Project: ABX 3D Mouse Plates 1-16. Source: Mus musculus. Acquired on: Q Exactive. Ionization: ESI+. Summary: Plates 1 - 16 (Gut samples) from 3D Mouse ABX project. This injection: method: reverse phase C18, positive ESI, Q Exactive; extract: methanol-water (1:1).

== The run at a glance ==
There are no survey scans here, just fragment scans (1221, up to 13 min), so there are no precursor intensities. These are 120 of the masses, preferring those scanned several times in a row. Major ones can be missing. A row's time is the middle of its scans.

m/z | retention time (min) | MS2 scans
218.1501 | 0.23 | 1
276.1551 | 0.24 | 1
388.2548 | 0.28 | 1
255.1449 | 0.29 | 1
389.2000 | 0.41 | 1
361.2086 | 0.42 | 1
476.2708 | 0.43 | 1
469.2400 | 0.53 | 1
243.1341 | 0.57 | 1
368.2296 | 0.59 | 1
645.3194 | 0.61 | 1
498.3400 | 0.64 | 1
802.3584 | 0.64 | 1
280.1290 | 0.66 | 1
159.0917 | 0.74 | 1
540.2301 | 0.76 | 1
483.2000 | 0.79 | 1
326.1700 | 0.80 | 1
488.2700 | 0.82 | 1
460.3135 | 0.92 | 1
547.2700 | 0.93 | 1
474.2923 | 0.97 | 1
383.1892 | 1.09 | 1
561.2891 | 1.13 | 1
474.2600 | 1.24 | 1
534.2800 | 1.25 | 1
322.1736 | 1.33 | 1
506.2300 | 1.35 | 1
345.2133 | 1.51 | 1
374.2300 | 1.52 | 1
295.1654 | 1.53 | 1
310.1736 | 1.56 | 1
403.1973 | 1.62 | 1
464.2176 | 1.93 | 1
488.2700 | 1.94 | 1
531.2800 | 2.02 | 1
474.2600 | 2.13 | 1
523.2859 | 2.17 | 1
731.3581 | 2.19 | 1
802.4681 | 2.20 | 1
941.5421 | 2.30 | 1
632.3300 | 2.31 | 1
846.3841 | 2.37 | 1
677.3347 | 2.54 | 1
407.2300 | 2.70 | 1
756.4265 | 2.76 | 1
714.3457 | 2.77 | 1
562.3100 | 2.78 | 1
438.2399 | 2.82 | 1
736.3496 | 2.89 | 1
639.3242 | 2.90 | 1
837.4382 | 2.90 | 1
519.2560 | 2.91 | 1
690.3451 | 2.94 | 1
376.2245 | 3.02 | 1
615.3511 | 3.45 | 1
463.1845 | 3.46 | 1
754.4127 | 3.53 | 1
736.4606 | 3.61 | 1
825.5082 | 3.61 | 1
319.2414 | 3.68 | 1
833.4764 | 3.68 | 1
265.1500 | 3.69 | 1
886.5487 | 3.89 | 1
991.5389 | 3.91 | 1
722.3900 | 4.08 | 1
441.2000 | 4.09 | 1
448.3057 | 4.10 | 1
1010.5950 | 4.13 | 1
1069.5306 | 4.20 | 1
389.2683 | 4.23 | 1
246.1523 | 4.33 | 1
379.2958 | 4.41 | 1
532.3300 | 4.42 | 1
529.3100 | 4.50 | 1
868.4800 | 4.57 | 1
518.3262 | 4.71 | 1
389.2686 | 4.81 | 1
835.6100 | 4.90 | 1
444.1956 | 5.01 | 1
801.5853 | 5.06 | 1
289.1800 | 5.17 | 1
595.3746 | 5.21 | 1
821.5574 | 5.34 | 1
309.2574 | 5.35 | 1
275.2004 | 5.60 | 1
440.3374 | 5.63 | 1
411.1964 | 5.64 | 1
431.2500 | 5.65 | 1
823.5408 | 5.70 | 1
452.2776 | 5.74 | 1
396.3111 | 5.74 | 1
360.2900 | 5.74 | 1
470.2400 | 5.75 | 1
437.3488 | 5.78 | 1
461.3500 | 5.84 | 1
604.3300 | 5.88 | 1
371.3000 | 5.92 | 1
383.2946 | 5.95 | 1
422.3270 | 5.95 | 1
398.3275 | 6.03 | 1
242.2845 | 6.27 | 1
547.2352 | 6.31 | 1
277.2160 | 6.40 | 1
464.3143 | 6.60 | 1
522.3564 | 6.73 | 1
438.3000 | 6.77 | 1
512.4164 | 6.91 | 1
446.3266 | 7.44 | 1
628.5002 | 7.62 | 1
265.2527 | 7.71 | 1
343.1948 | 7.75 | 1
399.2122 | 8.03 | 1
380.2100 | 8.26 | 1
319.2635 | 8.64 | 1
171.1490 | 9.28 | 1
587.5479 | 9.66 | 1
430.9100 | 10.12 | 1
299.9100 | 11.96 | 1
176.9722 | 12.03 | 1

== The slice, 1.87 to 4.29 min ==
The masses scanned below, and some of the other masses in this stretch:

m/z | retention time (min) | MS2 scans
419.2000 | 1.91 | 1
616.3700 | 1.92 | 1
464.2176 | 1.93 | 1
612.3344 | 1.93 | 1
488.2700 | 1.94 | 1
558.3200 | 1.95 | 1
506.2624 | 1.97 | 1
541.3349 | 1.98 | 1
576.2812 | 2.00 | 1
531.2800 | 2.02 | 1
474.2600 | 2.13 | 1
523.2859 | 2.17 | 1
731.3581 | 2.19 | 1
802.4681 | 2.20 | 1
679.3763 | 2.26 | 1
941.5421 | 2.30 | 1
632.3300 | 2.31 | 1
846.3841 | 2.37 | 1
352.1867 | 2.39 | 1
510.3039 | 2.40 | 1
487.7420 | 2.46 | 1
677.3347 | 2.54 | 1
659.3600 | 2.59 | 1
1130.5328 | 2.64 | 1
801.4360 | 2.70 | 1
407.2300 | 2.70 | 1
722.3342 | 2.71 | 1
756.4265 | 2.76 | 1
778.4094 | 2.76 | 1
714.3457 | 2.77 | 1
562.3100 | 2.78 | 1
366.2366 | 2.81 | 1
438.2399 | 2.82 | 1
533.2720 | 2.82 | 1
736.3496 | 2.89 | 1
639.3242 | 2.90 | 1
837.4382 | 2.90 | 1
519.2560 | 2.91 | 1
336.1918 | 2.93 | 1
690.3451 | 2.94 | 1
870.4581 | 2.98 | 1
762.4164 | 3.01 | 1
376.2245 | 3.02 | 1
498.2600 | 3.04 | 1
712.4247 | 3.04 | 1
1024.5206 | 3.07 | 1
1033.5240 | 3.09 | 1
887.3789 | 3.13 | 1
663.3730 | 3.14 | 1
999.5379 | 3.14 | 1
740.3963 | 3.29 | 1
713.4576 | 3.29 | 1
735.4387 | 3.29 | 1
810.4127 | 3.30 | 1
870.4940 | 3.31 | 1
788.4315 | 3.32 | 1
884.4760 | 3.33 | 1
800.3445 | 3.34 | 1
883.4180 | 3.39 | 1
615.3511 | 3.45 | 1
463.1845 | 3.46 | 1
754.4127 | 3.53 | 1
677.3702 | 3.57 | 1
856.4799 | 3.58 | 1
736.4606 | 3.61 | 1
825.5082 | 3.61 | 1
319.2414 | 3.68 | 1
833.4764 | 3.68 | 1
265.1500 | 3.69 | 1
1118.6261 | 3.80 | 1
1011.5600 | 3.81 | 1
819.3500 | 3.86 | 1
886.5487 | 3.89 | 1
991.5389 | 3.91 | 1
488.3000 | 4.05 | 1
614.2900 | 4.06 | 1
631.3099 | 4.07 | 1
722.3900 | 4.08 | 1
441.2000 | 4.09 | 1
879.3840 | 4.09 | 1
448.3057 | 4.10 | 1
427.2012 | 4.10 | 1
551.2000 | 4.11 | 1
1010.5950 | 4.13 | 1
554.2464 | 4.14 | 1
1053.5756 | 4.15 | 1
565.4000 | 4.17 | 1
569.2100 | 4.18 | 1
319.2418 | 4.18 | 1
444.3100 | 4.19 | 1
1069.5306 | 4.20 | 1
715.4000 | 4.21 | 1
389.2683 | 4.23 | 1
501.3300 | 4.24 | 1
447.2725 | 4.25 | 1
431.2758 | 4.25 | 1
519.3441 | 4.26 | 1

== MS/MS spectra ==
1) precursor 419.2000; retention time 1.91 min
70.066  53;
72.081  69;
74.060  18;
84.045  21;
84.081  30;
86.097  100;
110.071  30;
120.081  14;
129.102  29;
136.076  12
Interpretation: Small ions: 136.076 C8H10NO+, 120.081 C8H10N+, 110.071 C5H8N3+, 86.097 C5H12N+, 84.081 C5H10N+, 84.045 C4H6NO+, 74.060 C3H8NO+, 72.081 C4H10N+, 70.066 C4H8N+. Commonly read as 110.071 (histidine immonium), 86.097 (leucine or isoleucine immonium), 84.081 (lysine or pipecolate immonium), though other structures fit. Formula candidates: C22H31N2O4S+, score 0.27. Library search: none.

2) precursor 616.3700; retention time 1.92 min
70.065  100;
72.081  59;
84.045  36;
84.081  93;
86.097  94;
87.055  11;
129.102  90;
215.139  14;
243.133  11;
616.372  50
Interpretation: Tentative composition C27H50N7O9+.
Annotated peaks:
- m/z 70.065 C4H8N+
- m/z 72.081 C4H10N+
- m/z 84.045 C4H6NO+
- m/z 84.081 C5H10N+
- m/z 86.097 C5H12N+
- m/z 87.055 C3H7N2O+
- m/z 215.139 C10H19N2O3+
- m/z 243.133 C9H17N5O3+•
- m/z 616.372 C27H50N7O9+ (precursor)

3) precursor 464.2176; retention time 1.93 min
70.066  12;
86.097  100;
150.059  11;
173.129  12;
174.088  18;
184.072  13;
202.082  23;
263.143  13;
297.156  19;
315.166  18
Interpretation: Ion C18H34N5O7S+, likely [M+H]+ of C18H33N5O7S; structure open. Likely class: Polypeptides.
Annotated peaks:
- m/z 70.066 C4H8N+
- m/z 86.097 C5H12N+
- m/z 150.059 C5H12NO2S+
- m/z 173.129 C8H17N2O2+
- m/z 174.088 C6H12N3O3+
- m/z 184.072 C7H10N3O3+
- m/z 202.082 C7H12N3O4+
- m/z 263.143 C11H23N2O3S+
- m/z 297.156 C13H21N4O4+ (C5H13NO3S lost)
- m/z 315.166 C13H23N4O5+ (C5H11NO2S lost)
Candidates for C18H33N5O7S [M+H]+, with the chance of each:
- CCC(C)C(NC(=O)C(CO)NC(=O)C(N)CC(N)=O)C(=O)NC(CCSC)C(=O)O (in silico) 0.10
- CSCCC(NC(=O)C(CC(C)C)NC(=O)C(CO)NC(=O)C(N)CC(N)=O)C(=O)O (in silico) 0.06
- something else 0.84

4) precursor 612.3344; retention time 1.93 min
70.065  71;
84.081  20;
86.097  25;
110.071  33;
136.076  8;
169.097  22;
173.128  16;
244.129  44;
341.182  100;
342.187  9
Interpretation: Tentative composition C27H46N7O9+.
Annotated peaks:
- m/z 70.065 C4H8N+
- m/z 84.081 C5H10N+
- m/z 86.097 C5H12N+
- m/z 110.071 C5H8N3+
- m/z 136.076 C8H10NO+
- m/z 169.097 C8H13N2O2+
- m/z 173.128 C8H17N2O2+
- m/z 244.129 C10H18N3O4+

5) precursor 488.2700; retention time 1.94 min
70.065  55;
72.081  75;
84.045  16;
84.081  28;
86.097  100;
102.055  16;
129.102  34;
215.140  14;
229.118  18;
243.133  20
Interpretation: Tentative composition C21H38N5O8+.
Annotated peaks:
- m/z 70.065 C4H8N+
- m/z 72.081 C4H10N+
- m/z 84.045 C4H6NO+
- m/z 84.081 C5H10N+
- m/z 86.097 C5H12N+
- m/z 102.055 C4H8NO2+
- m/z 215.140 C10H19N2O3+
- m/z 229.118 C10H17N2O4+
- m/z 243.133 C9H17N5O3+•

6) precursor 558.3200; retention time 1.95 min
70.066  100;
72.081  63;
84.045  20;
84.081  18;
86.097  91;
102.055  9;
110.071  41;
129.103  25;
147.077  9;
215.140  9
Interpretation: Small ions: 147.077 C5H11N2O3+, 110.071 C5H8N3+, 102.055 C4H8NO2+, 86.097 C5H12N+, 84.081 C5H10N+, 84.045 C4H6NO+, 72.081 C4H10N+, 70.066 C4H8N+. Commonly read as 110.071 (histidine immonium), 86.097 (leucine or isoleucine immonium), 84.081 (lysine or pipecolate immonium), though other structures fit. No confident formula. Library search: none.

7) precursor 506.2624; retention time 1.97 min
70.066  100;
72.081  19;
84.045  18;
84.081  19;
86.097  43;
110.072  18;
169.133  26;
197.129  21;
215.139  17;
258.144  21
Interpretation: Small ions: 110.072 C5H8N3+, 86.097 C5H12N+, 84.081 C5H10N+, 84.045 C4H6NO+, 72.081 C4H10N+, 70.066 C4H8N+. Commonly read as 110.072 (histidine immonium), 86.097 (leucine or isoleucine immonium), 84.081 (lysine or pipecolate immonium), though other structures fit. No confident formula. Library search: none.

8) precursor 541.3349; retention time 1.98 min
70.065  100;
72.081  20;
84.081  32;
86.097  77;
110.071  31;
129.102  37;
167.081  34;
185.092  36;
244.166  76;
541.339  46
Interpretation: Ion C25H45N6O7+, likely [M+H]+ of C25H44N6O7; structure open.
Annotated peaks:
- m/z 70.065 C4H8N+
- m/z 72.081 C4H10N+
- m/z 84.081 C5H10N+
- m/z 86.097 C5H12N+
- m/z 110.071 C5H8N3+
- m/z 167.081 C8H11N2O2+
- m/z 185.092 C8H13N2O3+
- m/z 244.166 C11H22N3O3+
- m/z 541.339 C25H45N6O7+ (precursor)

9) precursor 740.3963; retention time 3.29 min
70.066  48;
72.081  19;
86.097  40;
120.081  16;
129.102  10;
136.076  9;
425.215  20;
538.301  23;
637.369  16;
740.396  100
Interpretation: Tentative composition C35H55N7NaO9+. This ion alone may not settle the call.
Annotated peaks:
- m/z 70.066 C4H8N+
- m/z 72.081 C4H10N+
- m/z 86.097 C5H12N+
- m/z 120.081 C8H10N+
- m/z 136.076 C8H10NO+
- m/z 740.396 C35H55N7NaO9+ (precursor)

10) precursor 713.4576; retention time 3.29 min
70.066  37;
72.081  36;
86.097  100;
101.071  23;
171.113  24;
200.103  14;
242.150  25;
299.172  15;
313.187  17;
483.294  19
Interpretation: Tentative composition C33H61N8O9+.
Annotated peaks:
- m/z 70.066 C4H8N+
- m/z 72.081 C4H10N+
- m/z 86.097 C5H12N+
- m/z 101.071 C4H9N2O+
- m/z 171.113 C8H15N2O2+
- m/z 200.103 C8H14N3O3+
- m/z 242.150 C11H20N3O3+

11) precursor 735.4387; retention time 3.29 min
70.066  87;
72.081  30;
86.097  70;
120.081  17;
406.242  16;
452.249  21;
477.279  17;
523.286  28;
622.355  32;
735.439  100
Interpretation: Small ions: 120.081 C8H10N+, 86.097 C5H12N+, 72.081 C4H10N+, 70.066 C4H8N+. Commonly read as 120.081 (phenylalanine immonium), 86.097 (leucine or isoleucine immonium), 70.066 (proline immonium), though other structures fit. No confident formula. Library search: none.

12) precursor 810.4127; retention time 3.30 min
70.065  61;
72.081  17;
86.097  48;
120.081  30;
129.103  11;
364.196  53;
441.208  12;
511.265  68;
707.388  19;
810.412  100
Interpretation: Ion C37H57N9NaO10+, likely [M+Na]+ of C37H57N9O10; structure open. This ion alone may not settle the call.
Annotated peaks:
- m/z 70.065 C4H8N+
- m/z 72.081 C4H10N+
- m/z 86.097 C5H12N+
- m/z 120.081 C8H10N+
- m/z 810.412 C37H57N9NaO10+ (precursor)

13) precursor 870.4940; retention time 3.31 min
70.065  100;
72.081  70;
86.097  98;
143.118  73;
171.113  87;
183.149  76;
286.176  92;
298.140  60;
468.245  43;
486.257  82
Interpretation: Small ions: 171.113 C8H15N2O2+, 143.118 C7H15N2O+, 86.097 C5H12N+, 72.081 C4H10N+, 70.065 C4H8N+. Commonly read as 86.097 (leucine or isoleucine immonium), 70.065 (proline immonium), though other structures fit. No confident formula. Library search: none.

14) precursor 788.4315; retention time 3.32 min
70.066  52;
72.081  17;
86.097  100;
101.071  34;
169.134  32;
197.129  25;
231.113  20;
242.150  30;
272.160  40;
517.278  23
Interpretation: Elutes with scan 12, and together they fit one molecule, C37H57N9O10, as [M+Na]+ there and [M+H]+ here. That would make the ion C37H58N9O10+.
Annotated peaks:
- m/z 70.066 C4H8N+
- m/z 72.081 C4H10N+
- m/z 86.097 C5H12N+
- m/z 101.071 C4H9N2O+
- m/z 169.134 C9H17N2O+
- m/z 197.129 C10H17N2O2+
- m/z 231.113 C13H15N2O2+
- m/z 242.150 C11H20N3O3+
- m/z 272.160 C12H22N3O4+

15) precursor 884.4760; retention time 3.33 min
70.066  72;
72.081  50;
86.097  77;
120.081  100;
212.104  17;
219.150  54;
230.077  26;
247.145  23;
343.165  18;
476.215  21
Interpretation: Ion C39H66N9O14+, likely [M+H]+ of C39H65N9O14; structure open. A better scan would help confirm this.
Annotated peaks:
- m/z 70.066 C4H8N+
- m/z 72.081 C4H10N+
- m/z 86.097 C5H12N+
- m/z 120.081 C8H10N+
- m/z 212.104 C9H14N3O3+
- m/z 219.150 C13H19N2O+
- m/z 230.077 C8H12N3O5+
- m/z 247.145 C14H19N2O2+

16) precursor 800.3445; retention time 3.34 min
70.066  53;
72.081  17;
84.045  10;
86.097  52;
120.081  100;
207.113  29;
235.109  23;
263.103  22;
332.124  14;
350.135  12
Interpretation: Tentative composition C37H50N7O13+.
Annotated peaks:
- m/z 70.066 C4H8N+
- m/z 72.081 C4H10N+
- m/z 84.045 C4H6NO+
- m/z 86.097 C5H12N+
- m/z 120.081 C8H10N+
- m/z 207.113 C11H15N2O2+
- m/z 235.109 C12H15N2O3+
- m/z 263.103 C13H15N2O4+
- m/z 332.124 C16H18N3O5+

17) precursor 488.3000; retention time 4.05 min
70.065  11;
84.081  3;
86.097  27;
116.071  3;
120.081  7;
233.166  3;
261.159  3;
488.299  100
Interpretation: Tentative composition C28H42NO6+. This ion alone may not settle the call.
Annotated peaks:
- m/z 70.065 C4H8N+
- m/z 84.081 C5H10N+
- m/z 86.097 C5H12N+
- m/z 116.071 C5H10NO2+
- m/z 120.081 C8H10N+
- m/z 488.299 C28H42NO6+ (precursor)

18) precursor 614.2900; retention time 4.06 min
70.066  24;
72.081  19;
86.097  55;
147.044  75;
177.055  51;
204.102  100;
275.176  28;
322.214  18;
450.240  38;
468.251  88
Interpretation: Small ions: 86.097 C5H12N+, 72.081 C4H10N+, 70.066 C4H8N+. Commonly read as 86.097 (leucine or isoleucine immonium), 70.066 (proline immonium), though other structures fit. Formula candidates: C32H44N3O7S+, score 0.12. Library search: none.

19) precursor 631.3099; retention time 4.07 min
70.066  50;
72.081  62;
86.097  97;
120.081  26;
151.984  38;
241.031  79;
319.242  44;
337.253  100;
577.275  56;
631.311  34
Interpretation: Ion C30H51N2O8S2+, likely [M+H]+ of C30H50N2O8S2; structure open. Likely class: Steroids and steroid derivatives.
Annotated peaks:
- m/z 70.066 C4H8N+
- m/z 72.081 C4H10N+
- m/z 86.097 C5H12N+
- m/z 120.081 C8H10N+
- m/z 577.275 C30H45N2O5S2+ (3 H2O lost)
- m/z 631.311 C30H51N2O8S2+ (precursor)
Candidates for C30H50N2O8S2 [M+H]+, with the chance of each:
- CC(CCC(=O)NC(CSSCC(N)C(=O)O)C(=O)O)C1CCC2C3C(O)CC4CC(O)CCC4(C)C3CC(O)C12C (in silico) 0.23
- something else 0.77

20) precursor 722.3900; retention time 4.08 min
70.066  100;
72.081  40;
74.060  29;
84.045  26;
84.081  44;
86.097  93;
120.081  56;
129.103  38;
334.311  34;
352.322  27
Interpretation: Small ions: 120.081 C8H10N+, 86.097 C5H12N+, 84.081 C5H10N+, 84.045 C4H6NO+, 74.060 C3H8NO+, 72.081 C4H10N+, 70.066 C4H8N+. Commonly read as 120.081 (phenylalanine immonium), 86.097 (leucine or isoleucine immonium), 84.081 (lysine or pipecolate immonium), though other structures fit. No confident formula. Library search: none.

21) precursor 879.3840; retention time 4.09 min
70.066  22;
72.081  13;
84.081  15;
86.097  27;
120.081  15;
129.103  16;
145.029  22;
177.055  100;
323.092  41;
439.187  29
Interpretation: Small ions: 120.081 C8H10N+, 86.097 C5H12N+, 84.081 C5H10N+, 72.081 C4H10N+, 70.066 C4H8N+. Commonly read as 120.081 (phenylalanine immonium), 86.097 (leucine or isoleucine immonium), 84.081 (lysine or pipecolate immonium), though other structures fit. No confident formula. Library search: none.

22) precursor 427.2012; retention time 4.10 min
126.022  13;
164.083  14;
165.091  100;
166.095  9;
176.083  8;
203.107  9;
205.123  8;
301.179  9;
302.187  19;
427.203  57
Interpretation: Formula candidates: C19H31N4O5S+, score 0.14. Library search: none.

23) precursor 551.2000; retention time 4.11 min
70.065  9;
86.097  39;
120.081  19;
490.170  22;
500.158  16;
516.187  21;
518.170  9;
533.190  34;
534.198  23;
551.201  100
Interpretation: Mass differences fit H2O to 533.190. Small ions: 120.081 C8H10N+, 86.097 C5H12N+, 70.065 C4H8N+. Commonly read as 120.081 (phenylalanine immonium), 70.065 (proline immonium), though other structures fit. No confident formula. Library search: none.

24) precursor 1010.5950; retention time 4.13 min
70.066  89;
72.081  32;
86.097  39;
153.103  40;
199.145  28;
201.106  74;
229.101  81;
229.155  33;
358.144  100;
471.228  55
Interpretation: Small ions: 153.103 C8H13N2O+, 86.097 C5H12N+, 72.081 C4H10N+, 70.066 C4H8N+. Commonly read as 86.097 (leucine or isoleucine immonium), 70.066 (proline immonium), though other structures fit. No confident formula. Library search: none.

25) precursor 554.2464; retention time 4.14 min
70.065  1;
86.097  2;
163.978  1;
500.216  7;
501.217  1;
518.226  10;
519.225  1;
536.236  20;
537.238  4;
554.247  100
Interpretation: Mass differences fit H2O to 536.236, 2 H2O to 518.226, 3 H2O to 500.216. Small ions: 86.097 C5H12N+, 70.065 C4H8N+. Formula candidates: C30H34F2N3O5+, score 0.17. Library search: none.

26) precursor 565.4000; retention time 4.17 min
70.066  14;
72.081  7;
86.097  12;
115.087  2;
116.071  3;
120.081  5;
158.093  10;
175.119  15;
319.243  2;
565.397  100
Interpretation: Small ions: 120.081 C8H10N+, 116.071 C5H10NO2+, 115.087 C5H11N2O+, 86.097 C5H12N+, 72.081 C4H10N+, 70.066 C4H8N+. Commonly read as 120.081 (phenylalanine immonium), 86.097 (leucine or isoleucine immonium), 70.066 (proline immonium), though other structures fit. No confident formula. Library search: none.

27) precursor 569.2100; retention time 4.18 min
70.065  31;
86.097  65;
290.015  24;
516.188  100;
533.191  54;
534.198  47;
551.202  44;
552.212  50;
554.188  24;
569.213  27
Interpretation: Mass differences fit H2O to 551.202. Formula candidates: C27H34N2NaO10+, score 0.64. If right, neutral C27H34N2O10, [M+Na]+. Under C27H34N2NaO10+: assigned product ions: 551.202 C27H32N2NaO9+, 516.188 C26H30NO10+, 290.015 C9H8NO10+, 86.097 C5H12N+, 70.065 C4H8N+. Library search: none.

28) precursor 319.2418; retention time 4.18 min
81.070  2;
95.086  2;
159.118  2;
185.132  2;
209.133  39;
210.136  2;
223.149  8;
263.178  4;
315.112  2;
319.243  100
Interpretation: Tentative composition C24H31+.
Annotated peaks:
- m/z 81.070 C6H9+
- m/z 95.086 C7H11+
- m/z 159.118 C12H15+ (C12H16 lost)
- m/z 209.133 C16H17+ (C8H14 lost)
- m/z 223.149 C17H19+ (C7H12 lost)
- m/z 319.243 C24H31+ (precursor)

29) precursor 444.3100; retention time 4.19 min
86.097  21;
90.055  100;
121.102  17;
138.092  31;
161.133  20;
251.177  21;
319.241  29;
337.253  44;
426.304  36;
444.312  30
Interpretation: Ion C27H42NO4+, likely [M+H-2H2O]+ of C27H45NO6; structure open. Likely class: Steroids and steroid derivatives.
Annotated peaks:
- m/z 86.097 C5H12N+
- m/z 90.055 C3H8NO2+
- m/z 121.102 C9H13+
- m/z 138.092 C8H12NO+
- m/z 161.133 C12H17+
- m/z 319.241 C24H31+
- m/z 337.253 C24H33O+ (C3H9NO3 lost)
- m/z 444.312 C27H42NO4+ (precursor)
Candidates for C27H45NO6 [M+H-2H2O]+, with the chance of each:
- Ala-aMCA, CC(NC(=O)CCC(C)C1CCC2C3C(O)C(O)C4CC(O)CCC4(C)C3CCC12C)C(=O)O (in silico) 0.22
- something else 0.78

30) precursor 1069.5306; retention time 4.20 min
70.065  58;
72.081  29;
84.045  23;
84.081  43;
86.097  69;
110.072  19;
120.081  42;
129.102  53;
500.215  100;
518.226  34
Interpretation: Small ions: 120.081 C8H10N+, 110.072 C5H8N3+, 86.097 C5H12N+, 84.081 C5H10N+, 84.045 C4H6NO+, 72.081 C4H10N+, 70.065 C4H8N+. Commonly read as 120.081 (phenylalanine immonium), 110.072 (histidine immonium), 86.097 (leucine or isoleucine immonium), though other structures fit. No confident formula. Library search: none.

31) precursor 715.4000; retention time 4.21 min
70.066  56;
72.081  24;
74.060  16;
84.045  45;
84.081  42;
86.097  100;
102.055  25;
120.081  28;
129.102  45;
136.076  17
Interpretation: Small ions: 136.076 C8H10NO+, 120.081 C8H10N+, 102.055 C4H8NO2+, 86.097 C5H12N+, 84.081 C5H10N+, 84.045 C4H6NO+, 74.060 C3H8NO+, 72.081 C4H10N+, 70.066 C4H8N+. Commonly read as 136.076 (tyrosine immonium), 120.081 (phenylalanine immonium), 86.097 (leucine or isoleucine immonium), though other structures fit. No confident formula. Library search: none.

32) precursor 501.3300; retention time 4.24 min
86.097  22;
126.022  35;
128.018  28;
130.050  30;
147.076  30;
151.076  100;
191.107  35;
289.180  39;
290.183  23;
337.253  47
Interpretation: [M+H-2H2O]+ of C29H48N2O7; a weak lead is Gln-CA, CC(CCC(=O)NC(CCC(N)=O)C(=O)O)C1CCC2C3C(O)CC4CC(O)CCC4(C)C3CC(O)C12C or something close to it. A better scan would help confirm this.
Annotated peaks:
- m/z 86.097 C5H12N+
- m/z 130.050 C5H8NO3+
- m/z 147.076 C5H11N2O3+
- m/z 151.076 C9H11O2+
- m/z 191.107 C12H15O2+
- m/z 289.180 C18H25O3+
- m/z 337.253 C24H33O+ (C5H12N2O4 lost)
Candidates for C29H48N2O7 [M+H-2H2O]+, with the chance of each:
- Gln-CA, CC(CCC(=O)NC(CCC(N)=O)C(=O)O)C1CCC2C3C(O)CC4CC(O)CCC4(C)C3CC(O)C12C 0.37
- something else 0.63

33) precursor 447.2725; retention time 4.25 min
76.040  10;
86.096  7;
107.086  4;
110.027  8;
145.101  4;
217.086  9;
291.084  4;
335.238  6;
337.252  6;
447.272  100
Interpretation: Small ions: 145.101 C11H13+, 107.086 C8H11+, 86.096 C5H12N+, 76.040 C2H6NO2+. Commonly read as 86.096 (leucine or isoleucine immonium), though other structures fit. No confident formula. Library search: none.

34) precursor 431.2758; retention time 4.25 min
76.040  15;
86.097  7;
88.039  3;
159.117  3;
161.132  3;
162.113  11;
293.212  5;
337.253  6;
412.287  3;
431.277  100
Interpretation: Small ions: 162.113 C7H16NO3+, 161.132 C12H17+, 159.117 C12H15+, 88.039 C3H6NO2+, 86.097 C5H12N+, 76.040 C2H6NO2+. Commonly read as 86.097 (leucine or isoleucine immonium), though other structures fit. Formula candidates: C21H39N2O7+, score 0.20. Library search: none.

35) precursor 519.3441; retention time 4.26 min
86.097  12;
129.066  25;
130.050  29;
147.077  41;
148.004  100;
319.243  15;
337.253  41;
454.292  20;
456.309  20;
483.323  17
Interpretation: [M+H-H2O]+ of C29H48N2O7; a weak lead is Gln-CA, CC(CCC(=O)NC(CCC(N)=O)C(=O)O)C1CCC2C3C(O)CC4CC(O)CCC4(C)C3CC(O)C12C or something close to it. Likely class: Steroids and steroid derivatives.
Annotated peaks:
- m/z 86.097 C5H12N+
- m/z 129.066 C5H9N2O2+
- m/z 130.050 C5H8NO3+
- m/z 147.077 C5H11N2O3+
- m/z 337.253 C24H33O+ (C5H14N2O5 lost)
- m/z 483.323 C29H43N2O4+ (2 H2O lost)

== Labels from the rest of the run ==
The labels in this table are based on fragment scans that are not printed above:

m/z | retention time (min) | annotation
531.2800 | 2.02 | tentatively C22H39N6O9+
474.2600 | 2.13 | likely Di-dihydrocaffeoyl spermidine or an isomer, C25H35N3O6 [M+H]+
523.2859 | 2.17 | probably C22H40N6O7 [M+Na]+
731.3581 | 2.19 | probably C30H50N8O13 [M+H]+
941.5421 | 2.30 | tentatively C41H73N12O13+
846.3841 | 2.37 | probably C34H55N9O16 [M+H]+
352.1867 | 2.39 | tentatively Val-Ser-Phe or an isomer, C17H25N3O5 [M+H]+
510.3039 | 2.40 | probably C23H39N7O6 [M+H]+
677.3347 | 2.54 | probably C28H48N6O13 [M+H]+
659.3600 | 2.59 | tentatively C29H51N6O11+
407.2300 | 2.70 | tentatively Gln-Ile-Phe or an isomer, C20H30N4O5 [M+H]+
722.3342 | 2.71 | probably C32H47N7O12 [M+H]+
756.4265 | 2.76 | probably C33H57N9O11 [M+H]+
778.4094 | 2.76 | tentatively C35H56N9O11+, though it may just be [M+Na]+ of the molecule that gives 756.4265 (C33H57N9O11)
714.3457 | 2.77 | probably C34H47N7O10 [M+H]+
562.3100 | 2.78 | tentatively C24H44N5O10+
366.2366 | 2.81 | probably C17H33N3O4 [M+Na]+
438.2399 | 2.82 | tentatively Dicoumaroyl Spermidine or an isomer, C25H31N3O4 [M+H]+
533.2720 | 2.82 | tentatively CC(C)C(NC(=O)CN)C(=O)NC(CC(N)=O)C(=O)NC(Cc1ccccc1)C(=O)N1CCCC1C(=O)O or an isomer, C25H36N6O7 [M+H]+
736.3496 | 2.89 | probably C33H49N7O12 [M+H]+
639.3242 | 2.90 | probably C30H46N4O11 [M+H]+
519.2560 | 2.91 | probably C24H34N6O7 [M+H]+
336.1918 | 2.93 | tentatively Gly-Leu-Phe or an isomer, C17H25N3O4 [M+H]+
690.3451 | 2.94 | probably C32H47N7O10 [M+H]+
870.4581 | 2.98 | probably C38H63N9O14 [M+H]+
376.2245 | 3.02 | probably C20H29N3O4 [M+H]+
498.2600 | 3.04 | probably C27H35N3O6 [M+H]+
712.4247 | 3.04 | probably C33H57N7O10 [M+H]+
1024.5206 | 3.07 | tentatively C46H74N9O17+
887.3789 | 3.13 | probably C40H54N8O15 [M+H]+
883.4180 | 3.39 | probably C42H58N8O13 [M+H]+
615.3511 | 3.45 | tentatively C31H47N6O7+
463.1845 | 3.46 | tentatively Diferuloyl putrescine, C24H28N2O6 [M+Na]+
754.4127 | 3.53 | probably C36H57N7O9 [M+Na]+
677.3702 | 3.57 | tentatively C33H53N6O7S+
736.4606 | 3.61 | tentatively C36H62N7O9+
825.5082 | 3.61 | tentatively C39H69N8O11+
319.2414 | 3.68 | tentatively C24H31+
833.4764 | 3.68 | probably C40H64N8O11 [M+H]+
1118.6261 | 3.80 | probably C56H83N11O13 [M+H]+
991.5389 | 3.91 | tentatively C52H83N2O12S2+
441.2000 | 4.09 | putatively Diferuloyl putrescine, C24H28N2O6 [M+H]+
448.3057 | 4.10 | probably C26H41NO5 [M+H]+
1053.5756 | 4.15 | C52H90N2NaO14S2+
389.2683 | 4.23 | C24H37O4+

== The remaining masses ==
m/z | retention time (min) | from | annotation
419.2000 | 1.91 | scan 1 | unknown
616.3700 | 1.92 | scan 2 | tentatively C27H50N7O9+
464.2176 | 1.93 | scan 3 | probably C18H33N5O7S [M+H]+
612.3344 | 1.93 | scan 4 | tentatively C27H46N7O9+
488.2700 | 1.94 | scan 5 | tentatively C21H38N5O8+
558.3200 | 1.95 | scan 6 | unknown
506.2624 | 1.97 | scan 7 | unknown
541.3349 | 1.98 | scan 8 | probably C25H44N6O7 [M+H]+
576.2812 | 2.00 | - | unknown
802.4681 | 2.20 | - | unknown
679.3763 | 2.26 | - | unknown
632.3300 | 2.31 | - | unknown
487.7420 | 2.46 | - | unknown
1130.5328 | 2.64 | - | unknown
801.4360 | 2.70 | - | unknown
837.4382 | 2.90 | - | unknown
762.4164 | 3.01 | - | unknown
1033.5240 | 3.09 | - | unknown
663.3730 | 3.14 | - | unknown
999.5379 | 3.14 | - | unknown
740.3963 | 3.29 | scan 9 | tentatively C35H55N7NaO9+
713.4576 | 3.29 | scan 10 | tentatively C33H61N8O9+
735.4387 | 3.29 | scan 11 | unknown
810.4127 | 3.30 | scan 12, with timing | probably [M+Na]+ of the molecule that gives 788.4315 (C37H57N9O10)
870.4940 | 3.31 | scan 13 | unknown
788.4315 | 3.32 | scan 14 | probably C37H57N9O10 [M+H]+
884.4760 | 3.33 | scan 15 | probably C39H65N9O14 [M+H]+
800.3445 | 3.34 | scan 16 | tentatively C37H50N7O13+
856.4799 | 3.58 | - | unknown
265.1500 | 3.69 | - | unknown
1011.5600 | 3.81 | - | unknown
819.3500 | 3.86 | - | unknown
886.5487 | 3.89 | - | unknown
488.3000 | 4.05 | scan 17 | tentatively C28H42NO6+
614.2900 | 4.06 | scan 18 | unknown
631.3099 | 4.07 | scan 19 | probably C30H50N2O8S2 [M+H]+
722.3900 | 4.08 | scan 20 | unknown
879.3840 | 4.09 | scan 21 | unknown
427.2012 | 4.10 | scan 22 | unknown
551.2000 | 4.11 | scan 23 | unknown
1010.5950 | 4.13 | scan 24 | unknown
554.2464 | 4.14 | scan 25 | unknown
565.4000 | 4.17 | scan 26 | unknown
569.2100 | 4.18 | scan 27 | unknown
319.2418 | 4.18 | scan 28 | tentatively C24H31+
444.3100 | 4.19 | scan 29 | probably C27H45NO6 [M+H-2H2O]+
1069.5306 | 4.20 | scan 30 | unknown
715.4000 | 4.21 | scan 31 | unknown
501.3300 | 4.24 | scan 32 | tentatively Gln-CA or an isomer, C29H48N2O7 [M+H-2H2O]+
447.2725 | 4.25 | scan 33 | unknown
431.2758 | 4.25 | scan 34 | unknown
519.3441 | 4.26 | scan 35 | tentatively Gln-CA or an isomer, C29H48N2O7 [M+H-H2O]+

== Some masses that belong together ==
- At 3.32 min, 2 masses probably come from one molecule, C37H57N9O10: 788.4315 [M+H]+ and 810.4127 [M+Na]+.